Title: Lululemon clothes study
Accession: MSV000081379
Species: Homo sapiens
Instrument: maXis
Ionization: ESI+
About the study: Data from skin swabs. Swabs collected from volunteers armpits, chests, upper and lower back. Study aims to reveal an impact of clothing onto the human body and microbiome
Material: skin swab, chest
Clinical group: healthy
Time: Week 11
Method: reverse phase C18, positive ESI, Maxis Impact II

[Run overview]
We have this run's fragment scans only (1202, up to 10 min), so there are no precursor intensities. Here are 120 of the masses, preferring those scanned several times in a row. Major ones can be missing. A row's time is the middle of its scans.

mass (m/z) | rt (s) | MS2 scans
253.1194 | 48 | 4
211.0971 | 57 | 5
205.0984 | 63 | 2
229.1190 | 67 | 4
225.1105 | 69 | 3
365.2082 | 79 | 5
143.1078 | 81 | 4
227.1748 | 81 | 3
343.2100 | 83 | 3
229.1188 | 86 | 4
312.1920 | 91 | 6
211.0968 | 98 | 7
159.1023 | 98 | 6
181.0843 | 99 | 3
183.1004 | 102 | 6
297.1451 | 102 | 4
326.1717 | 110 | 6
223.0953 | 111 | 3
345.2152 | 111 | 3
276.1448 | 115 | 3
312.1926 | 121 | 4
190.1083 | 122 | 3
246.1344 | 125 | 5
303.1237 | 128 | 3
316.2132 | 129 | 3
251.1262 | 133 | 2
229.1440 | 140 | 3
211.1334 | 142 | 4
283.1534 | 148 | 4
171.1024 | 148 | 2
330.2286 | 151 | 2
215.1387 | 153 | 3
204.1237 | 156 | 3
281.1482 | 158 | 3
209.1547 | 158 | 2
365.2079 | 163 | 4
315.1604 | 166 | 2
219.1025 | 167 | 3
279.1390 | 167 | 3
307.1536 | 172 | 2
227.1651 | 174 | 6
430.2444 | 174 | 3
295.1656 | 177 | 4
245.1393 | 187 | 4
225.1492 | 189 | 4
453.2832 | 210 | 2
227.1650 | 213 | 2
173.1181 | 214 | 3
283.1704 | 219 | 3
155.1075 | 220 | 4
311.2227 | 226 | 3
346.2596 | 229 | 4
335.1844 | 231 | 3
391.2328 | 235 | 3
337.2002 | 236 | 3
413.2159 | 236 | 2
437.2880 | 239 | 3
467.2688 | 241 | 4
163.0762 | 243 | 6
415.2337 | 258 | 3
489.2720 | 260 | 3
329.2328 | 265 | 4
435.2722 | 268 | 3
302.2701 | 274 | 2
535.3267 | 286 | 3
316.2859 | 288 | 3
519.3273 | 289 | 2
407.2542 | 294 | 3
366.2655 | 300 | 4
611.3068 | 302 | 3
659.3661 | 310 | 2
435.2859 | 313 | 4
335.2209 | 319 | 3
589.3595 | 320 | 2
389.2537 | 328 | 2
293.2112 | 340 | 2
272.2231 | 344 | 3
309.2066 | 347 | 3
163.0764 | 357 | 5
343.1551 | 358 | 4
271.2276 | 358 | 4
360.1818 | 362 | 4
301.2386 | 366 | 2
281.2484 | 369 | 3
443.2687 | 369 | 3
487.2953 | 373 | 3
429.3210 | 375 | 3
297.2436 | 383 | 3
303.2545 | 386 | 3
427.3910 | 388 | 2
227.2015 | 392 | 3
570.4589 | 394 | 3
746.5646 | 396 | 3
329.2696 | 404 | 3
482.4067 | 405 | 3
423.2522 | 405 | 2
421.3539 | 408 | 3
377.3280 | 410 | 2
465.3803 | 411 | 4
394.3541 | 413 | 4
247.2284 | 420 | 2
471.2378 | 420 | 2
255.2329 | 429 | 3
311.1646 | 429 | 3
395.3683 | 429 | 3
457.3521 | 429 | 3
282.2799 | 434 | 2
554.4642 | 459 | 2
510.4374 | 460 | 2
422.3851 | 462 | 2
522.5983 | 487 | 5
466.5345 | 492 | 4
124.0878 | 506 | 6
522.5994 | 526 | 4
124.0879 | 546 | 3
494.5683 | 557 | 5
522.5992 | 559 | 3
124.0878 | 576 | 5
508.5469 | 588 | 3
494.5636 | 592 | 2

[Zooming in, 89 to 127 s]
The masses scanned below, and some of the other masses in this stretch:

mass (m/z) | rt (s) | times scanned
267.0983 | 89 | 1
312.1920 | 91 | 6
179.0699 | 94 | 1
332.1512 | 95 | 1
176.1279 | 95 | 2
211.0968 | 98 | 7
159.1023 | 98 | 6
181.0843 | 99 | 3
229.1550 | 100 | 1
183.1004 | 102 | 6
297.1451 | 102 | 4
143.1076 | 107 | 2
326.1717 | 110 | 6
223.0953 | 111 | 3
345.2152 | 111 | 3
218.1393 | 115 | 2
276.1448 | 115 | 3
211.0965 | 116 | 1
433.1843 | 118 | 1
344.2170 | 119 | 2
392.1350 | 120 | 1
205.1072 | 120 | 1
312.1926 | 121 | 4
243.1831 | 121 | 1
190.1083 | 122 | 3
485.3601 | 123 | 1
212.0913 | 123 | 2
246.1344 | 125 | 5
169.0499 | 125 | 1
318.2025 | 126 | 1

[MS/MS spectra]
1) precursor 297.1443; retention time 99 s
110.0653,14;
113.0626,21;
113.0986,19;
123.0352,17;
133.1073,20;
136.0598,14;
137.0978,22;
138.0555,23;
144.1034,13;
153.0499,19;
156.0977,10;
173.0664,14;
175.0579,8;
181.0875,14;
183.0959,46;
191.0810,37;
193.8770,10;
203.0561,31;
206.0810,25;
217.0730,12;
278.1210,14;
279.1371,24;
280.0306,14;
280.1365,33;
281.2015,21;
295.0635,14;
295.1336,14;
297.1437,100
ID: Mass differences fit C3H9NO2 to 206.0810. By mass alone: 137.0978 C9H13O+.

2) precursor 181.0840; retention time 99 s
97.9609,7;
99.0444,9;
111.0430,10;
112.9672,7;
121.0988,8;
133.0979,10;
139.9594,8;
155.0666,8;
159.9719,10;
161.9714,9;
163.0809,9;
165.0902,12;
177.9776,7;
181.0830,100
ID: Tentative composition C8H14NaO3+. Another ion of the same compound would help confirm this.

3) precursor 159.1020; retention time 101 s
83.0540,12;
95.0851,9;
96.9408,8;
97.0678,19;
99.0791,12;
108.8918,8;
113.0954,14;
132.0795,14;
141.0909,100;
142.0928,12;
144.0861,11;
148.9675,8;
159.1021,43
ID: Mass differences fit H2O to 141.0909. Likely formula C8H14O3 ([M+H]+, ion C8H15O3+). (p = 0.83)

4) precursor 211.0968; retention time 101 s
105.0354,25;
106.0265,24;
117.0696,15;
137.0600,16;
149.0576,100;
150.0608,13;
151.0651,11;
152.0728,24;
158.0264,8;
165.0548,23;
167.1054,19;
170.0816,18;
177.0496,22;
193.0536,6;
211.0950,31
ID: Mass differences fit C2H6O to 165.0548. Fragment formulas: 167.1054 C10H15O2+, 165.0548 C9H9O3+, 105.0354 C7H5O+. Likely formula C11H14O4 ([M+H]+, ion C11H15O4+).

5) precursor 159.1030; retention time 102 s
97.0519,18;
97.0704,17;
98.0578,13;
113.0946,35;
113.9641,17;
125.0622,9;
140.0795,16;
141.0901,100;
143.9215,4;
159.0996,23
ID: Likely formula C8H14O3 ([M+H]+, ion C8H15O3+). A better scan would help confirm this. (p = 0.77).
Candidates for C8H14O3 [M+H]+, with the chance of each:
- 5-Oxooctanoic acid, CCCC(=O)CCCC(=O)O: 9%
- 2,4,4-trimethyloxolane-3-carboxylic acid, CC1OCC(C)(C)C1C(=O)O: 4%
- 3-hydroxy-4,5,6-trimethyloxan-2-one, CC1OC(=O)C(O)C(C)C1C: 4%
- none of these: 83%

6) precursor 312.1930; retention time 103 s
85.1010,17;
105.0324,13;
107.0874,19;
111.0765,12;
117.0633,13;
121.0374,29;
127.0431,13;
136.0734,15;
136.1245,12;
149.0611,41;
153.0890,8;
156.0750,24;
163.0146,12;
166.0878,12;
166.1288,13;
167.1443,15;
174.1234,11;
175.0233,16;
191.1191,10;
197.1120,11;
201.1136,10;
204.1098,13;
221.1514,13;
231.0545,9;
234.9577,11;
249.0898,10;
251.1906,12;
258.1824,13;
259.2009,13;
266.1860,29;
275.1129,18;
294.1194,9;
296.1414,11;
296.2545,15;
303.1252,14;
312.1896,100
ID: Mass differences fit CH2O2 to 266.1860. By mass alone: 107.0874 C8H11+, 85.1010 C6H13+.

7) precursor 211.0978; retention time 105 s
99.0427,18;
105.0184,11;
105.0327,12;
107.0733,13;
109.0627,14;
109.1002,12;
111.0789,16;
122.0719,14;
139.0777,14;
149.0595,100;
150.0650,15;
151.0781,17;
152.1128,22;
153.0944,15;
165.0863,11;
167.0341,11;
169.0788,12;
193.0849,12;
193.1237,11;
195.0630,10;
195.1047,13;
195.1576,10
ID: Mass differences fit C2H4O2 to 151.0781. Likely formula C11H14O4 ([M+H]+, ion C11H15O4+). A better scan would help confirm this. (p = 0.74).
Candidates for C11H14O4 [M+H]+, with the chance of each:
- 2-(2-Hydroxyethoxy)ethyl benzoate, O=C(OCCOCCO)c1ccccc1: 28%
- none of these: 72%

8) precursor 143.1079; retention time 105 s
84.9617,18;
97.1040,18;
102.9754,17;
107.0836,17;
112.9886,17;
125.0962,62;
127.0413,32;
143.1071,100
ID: Ion formula C8H15O2+; adduct and structure open. A better scan would help confirm this.

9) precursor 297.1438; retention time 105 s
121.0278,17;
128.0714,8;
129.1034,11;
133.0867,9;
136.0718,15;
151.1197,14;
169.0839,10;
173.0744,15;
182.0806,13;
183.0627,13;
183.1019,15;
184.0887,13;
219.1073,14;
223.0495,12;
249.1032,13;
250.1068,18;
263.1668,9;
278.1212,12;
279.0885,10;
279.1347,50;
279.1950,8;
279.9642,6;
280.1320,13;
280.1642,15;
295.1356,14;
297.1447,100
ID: Mass differences fit H2O to 279.1347. Tentative composition C12H22N2NaO5+. A better scan would help confirm this. (p = 0.63)

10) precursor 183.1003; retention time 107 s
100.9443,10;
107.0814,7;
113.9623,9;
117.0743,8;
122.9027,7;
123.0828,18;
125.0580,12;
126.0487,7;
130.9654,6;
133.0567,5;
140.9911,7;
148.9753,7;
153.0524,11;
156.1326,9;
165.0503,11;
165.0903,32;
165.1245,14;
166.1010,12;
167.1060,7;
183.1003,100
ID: Mass differences fit H2O to 165.0903. Ion formula C10H15O3+; adduct and structure open. A better scan would help confirm this.

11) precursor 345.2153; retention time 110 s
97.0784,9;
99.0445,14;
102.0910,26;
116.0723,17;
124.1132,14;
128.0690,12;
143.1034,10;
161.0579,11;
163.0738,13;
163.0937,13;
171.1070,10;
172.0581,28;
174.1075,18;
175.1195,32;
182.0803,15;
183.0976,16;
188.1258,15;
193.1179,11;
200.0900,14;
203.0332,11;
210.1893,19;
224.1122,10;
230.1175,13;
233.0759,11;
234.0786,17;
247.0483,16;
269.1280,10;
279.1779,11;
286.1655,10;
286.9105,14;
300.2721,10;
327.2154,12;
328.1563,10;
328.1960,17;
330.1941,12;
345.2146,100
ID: By mass alone: 124.1132 C8H14N+, 116.0723 C5H10NO2+.

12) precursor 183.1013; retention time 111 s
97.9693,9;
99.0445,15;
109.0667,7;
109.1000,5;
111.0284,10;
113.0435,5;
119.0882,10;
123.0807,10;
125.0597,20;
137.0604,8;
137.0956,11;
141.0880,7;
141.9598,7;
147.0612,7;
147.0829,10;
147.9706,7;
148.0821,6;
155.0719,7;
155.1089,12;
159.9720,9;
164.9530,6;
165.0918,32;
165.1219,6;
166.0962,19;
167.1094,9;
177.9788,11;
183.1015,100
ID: Mass differences fit H2O to 165.0918, CH2O2 to 137.0956, C2H6O to 137.0604, C2H4O2 to 123.0807. Likely formula C10H14O3 ([M+H]+, ion C10H15O3+).

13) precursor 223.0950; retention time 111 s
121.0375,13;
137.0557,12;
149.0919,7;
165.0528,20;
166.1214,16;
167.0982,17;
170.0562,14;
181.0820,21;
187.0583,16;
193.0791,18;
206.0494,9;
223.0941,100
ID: Tentative composition C10H16NaO4+. Another ion of the same compound would help confirm this.

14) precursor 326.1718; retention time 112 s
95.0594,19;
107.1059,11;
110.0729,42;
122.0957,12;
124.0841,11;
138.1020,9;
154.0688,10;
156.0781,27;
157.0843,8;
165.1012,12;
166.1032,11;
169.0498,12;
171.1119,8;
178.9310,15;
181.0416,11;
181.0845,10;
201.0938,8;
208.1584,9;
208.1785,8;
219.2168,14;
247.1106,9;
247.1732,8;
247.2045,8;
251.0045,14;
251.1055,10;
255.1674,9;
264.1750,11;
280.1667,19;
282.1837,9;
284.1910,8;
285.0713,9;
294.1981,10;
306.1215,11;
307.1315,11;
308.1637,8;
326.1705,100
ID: Mass differences fit H2O to 308.1637, CO2 to 282.1837, CH2O2 to 280.1667.

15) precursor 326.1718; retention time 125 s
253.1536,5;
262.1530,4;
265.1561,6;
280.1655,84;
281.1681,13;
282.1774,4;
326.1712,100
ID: Mass differences fit CH2O2 to 280.1655. Assigned ions: 280.1655 C14H22N3O3+, 265.1561 C14H21N2O3+, 253.1536 C13H21N2O3+. Likely formula C15H23N3O5 ([M+H]+, ion C15H24N3O5+). (p = 0.79).
Candidates for C15H23N3O5 [M+H]+, with the chance of each:
- O=C(O)CCCCCCCC(=O)NC(Cc1cnc[nH]1)C(=O)O (in silico): 20%
- none of these: 80%

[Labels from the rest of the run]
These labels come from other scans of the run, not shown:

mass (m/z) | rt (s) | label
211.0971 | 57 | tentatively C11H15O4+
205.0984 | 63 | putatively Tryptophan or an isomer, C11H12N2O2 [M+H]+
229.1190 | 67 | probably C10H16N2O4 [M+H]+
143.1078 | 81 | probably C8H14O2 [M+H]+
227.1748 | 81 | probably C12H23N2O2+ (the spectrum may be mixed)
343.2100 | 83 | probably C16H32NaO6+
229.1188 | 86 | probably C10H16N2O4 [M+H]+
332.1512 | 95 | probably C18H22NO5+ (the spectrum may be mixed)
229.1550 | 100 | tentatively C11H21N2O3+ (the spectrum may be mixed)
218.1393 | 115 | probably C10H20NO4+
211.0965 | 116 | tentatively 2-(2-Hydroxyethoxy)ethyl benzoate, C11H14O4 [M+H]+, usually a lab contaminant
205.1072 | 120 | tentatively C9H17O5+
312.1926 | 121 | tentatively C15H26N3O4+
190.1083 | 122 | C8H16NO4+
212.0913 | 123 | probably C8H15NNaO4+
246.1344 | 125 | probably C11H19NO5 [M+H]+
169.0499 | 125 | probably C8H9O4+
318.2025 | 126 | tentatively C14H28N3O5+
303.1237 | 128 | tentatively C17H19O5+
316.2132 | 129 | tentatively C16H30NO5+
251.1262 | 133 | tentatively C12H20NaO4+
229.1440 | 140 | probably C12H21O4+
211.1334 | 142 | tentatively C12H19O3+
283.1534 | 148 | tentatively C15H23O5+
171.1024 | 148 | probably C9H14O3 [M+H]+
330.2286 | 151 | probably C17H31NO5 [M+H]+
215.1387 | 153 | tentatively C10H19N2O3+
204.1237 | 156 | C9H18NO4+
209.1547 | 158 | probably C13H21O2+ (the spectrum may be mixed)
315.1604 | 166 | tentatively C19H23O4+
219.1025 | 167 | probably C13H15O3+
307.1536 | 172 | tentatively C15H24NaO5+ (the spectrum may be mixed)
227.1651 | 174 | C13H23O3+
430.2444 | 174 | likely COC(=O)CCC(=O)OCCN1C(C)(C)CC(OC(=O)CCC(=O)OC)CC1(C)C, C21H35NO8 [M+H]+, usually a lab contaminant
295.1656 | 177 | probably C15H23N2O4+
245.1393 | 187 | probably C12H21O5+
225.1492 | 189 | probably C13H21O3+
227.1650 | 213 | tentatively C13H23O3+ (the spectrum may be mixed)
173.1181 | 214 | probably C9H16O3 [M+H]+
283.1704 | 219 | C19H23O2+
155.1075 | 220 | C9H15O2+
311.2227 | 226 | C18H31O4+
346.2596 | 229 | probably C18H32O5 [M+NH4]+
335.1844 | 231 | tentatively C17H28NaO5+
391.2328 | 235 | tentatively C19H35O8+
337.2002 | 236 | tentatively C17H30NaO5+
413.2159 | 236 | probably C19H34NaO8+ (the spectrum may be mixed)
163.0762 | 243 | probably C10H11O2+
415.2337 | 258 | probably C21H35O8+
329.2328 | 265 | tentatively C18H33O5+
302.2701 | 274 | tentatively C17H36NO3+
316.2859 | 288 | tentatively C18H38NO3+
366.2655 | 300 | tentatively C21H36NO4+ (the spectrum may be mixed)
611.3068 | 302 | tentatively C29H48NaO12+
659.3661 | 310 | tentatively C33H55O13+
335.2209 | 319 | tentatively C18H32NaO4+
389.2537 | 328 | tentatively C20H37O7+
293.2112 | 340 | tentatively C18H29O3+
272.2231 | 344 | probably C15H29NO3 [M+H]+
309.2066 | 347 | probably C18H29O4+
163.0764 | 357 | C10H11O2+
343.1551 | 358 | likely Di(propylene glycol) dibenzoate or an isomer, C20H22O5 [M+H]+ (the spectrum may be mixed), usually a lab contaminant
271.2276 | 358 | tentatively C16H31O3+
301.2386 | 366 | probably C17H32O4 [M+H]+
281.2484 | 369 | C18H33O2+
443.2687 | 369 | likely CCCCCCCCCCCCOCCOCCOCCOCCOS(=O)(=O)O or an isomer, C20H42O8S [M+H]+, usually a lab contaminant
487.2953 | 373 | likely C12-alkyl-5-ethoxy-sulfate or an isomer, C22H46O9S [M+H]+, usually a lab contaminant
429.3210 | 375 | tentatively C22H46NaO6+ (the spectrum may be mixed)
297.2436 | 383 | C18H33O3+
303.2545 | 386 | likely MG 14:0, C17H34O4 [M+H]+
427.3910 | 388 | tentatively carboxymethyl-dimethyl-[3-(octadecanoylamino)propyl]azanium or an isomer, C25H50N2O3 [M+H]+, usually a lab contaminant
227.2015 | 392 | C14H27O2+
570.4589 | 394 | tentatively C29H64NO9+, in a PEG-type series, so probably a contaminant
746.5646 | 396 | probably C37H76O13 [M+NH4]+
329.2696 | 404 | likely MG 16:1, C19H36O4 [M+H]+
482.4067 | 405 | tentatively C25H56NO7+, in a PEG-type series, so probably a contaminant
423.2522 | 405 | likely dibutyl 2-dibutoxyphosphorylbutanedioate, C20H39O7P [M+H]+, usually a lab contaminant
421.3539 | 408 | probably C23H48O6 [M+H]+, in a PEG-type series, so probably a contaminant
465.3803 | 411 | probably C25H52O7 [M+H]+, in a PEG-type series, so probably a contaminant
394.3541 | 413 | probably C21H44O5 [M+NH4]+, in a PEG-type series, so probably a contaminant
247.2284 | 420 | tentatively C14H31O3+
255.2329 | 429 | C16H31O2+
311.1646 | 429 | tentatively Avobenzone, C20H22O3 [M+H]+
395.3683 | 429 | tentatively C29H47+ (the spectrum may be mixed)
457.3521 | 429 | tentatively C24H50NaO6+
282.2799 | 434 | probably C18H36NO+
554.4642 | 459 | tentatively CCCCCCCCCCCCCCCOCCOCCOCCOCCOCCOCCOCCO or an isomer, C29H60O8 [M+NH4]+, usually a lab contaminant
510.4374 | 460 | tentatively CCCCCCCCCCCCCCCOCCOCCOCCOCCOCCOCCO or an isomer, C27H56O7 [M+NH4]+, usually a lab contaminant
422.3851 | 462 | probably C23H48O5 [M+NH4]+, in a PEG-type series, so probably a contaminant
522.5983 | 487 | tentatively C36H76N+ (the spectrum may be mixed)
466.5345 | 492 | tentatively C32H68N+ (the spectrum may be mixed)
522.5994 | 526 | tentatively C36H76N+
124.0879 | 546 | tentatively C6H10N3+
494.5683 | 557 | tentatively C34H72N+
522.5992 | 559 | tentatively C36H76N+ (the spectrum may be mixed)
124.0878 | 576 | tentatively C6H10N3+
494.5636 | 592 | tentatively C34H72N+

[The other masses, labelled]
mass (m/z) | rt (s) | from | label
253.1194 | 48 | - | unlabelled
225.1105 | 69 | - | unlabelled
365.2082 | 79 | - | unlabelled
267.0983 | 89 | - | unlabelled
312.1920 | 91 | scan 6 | unlabelled
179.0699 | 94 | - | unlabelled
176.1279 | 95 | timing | probably [M+NH4]+ of the molecule that gives 159.1023 (C8H14O3)
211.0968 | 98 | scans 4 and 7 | probably C11H14O4 [M+H]+
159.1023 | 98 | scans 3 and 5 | probably C8H14O3 [M+H]+
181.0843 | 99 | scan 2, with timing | probably [M+Na]+ of the molecule that gives 159.1023 (C8H14O3)
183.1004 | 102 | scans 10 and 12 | probably C10H14O3 [M+H]+
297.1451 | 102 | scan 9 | tentatively C12H22N2NaO5+
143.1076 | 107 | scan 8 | probably C8H15O2+
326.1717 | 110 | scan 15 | probably C15H23N3O5 [M+H]+
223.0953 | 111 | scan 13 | tentatively C10H16NaO4+
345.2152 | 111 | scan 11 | unlabelled
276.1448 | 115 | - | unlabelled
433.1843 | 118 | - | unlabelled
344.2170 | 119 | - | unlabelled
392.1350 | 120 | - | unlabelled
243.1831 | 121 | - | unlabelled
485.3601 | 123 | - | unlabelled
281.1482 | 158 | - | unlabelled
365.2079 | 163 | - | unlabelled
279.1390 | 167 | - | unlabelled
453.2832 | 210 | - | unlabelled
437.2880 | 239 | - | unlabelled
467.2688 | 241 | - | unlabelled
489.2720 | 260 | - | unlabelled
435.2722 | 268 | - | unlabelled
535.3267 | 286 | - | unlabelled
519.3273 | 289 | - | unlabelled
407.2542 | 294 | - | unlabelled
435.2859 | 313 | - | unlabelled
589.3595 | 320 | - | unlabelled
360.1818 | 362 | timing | probably [M+NH4]+ of the molecule that gives 343.1551 (likely Di(propylene glycol) dibenzoate or an isomer), usually a lab contaminant
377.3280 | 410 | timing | probably [M+H]+ of the molecule that gives 394.3541 (C21H44O5), in a PEG-type series, so probably a contaminant
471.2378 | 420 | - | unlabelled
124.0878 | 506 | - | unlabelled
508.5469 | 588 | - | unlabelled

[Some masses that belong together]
- At 98 s, 3 masses probably come from one molecule, C8H14O3: 159.1023 [M+H]+, 181.0843 [M+Na]+ and 176.1279 [M+NH4]+.
- At 358 s, 2 masses probably come from one molecule, likely Di(propylene glycol) dibenzoate or an isomer (C20H22O5), usually a lab contaminant: 343.1551 [M+H]+ and 360.1818 [M+NH4]+.
- At 413 s, 2 masses probably come from one molecule, C21H44O5, in a PEG-type series, so probably a contaminant: 394.3541 [M+NH4]+ and 377.3280 [M+H]+.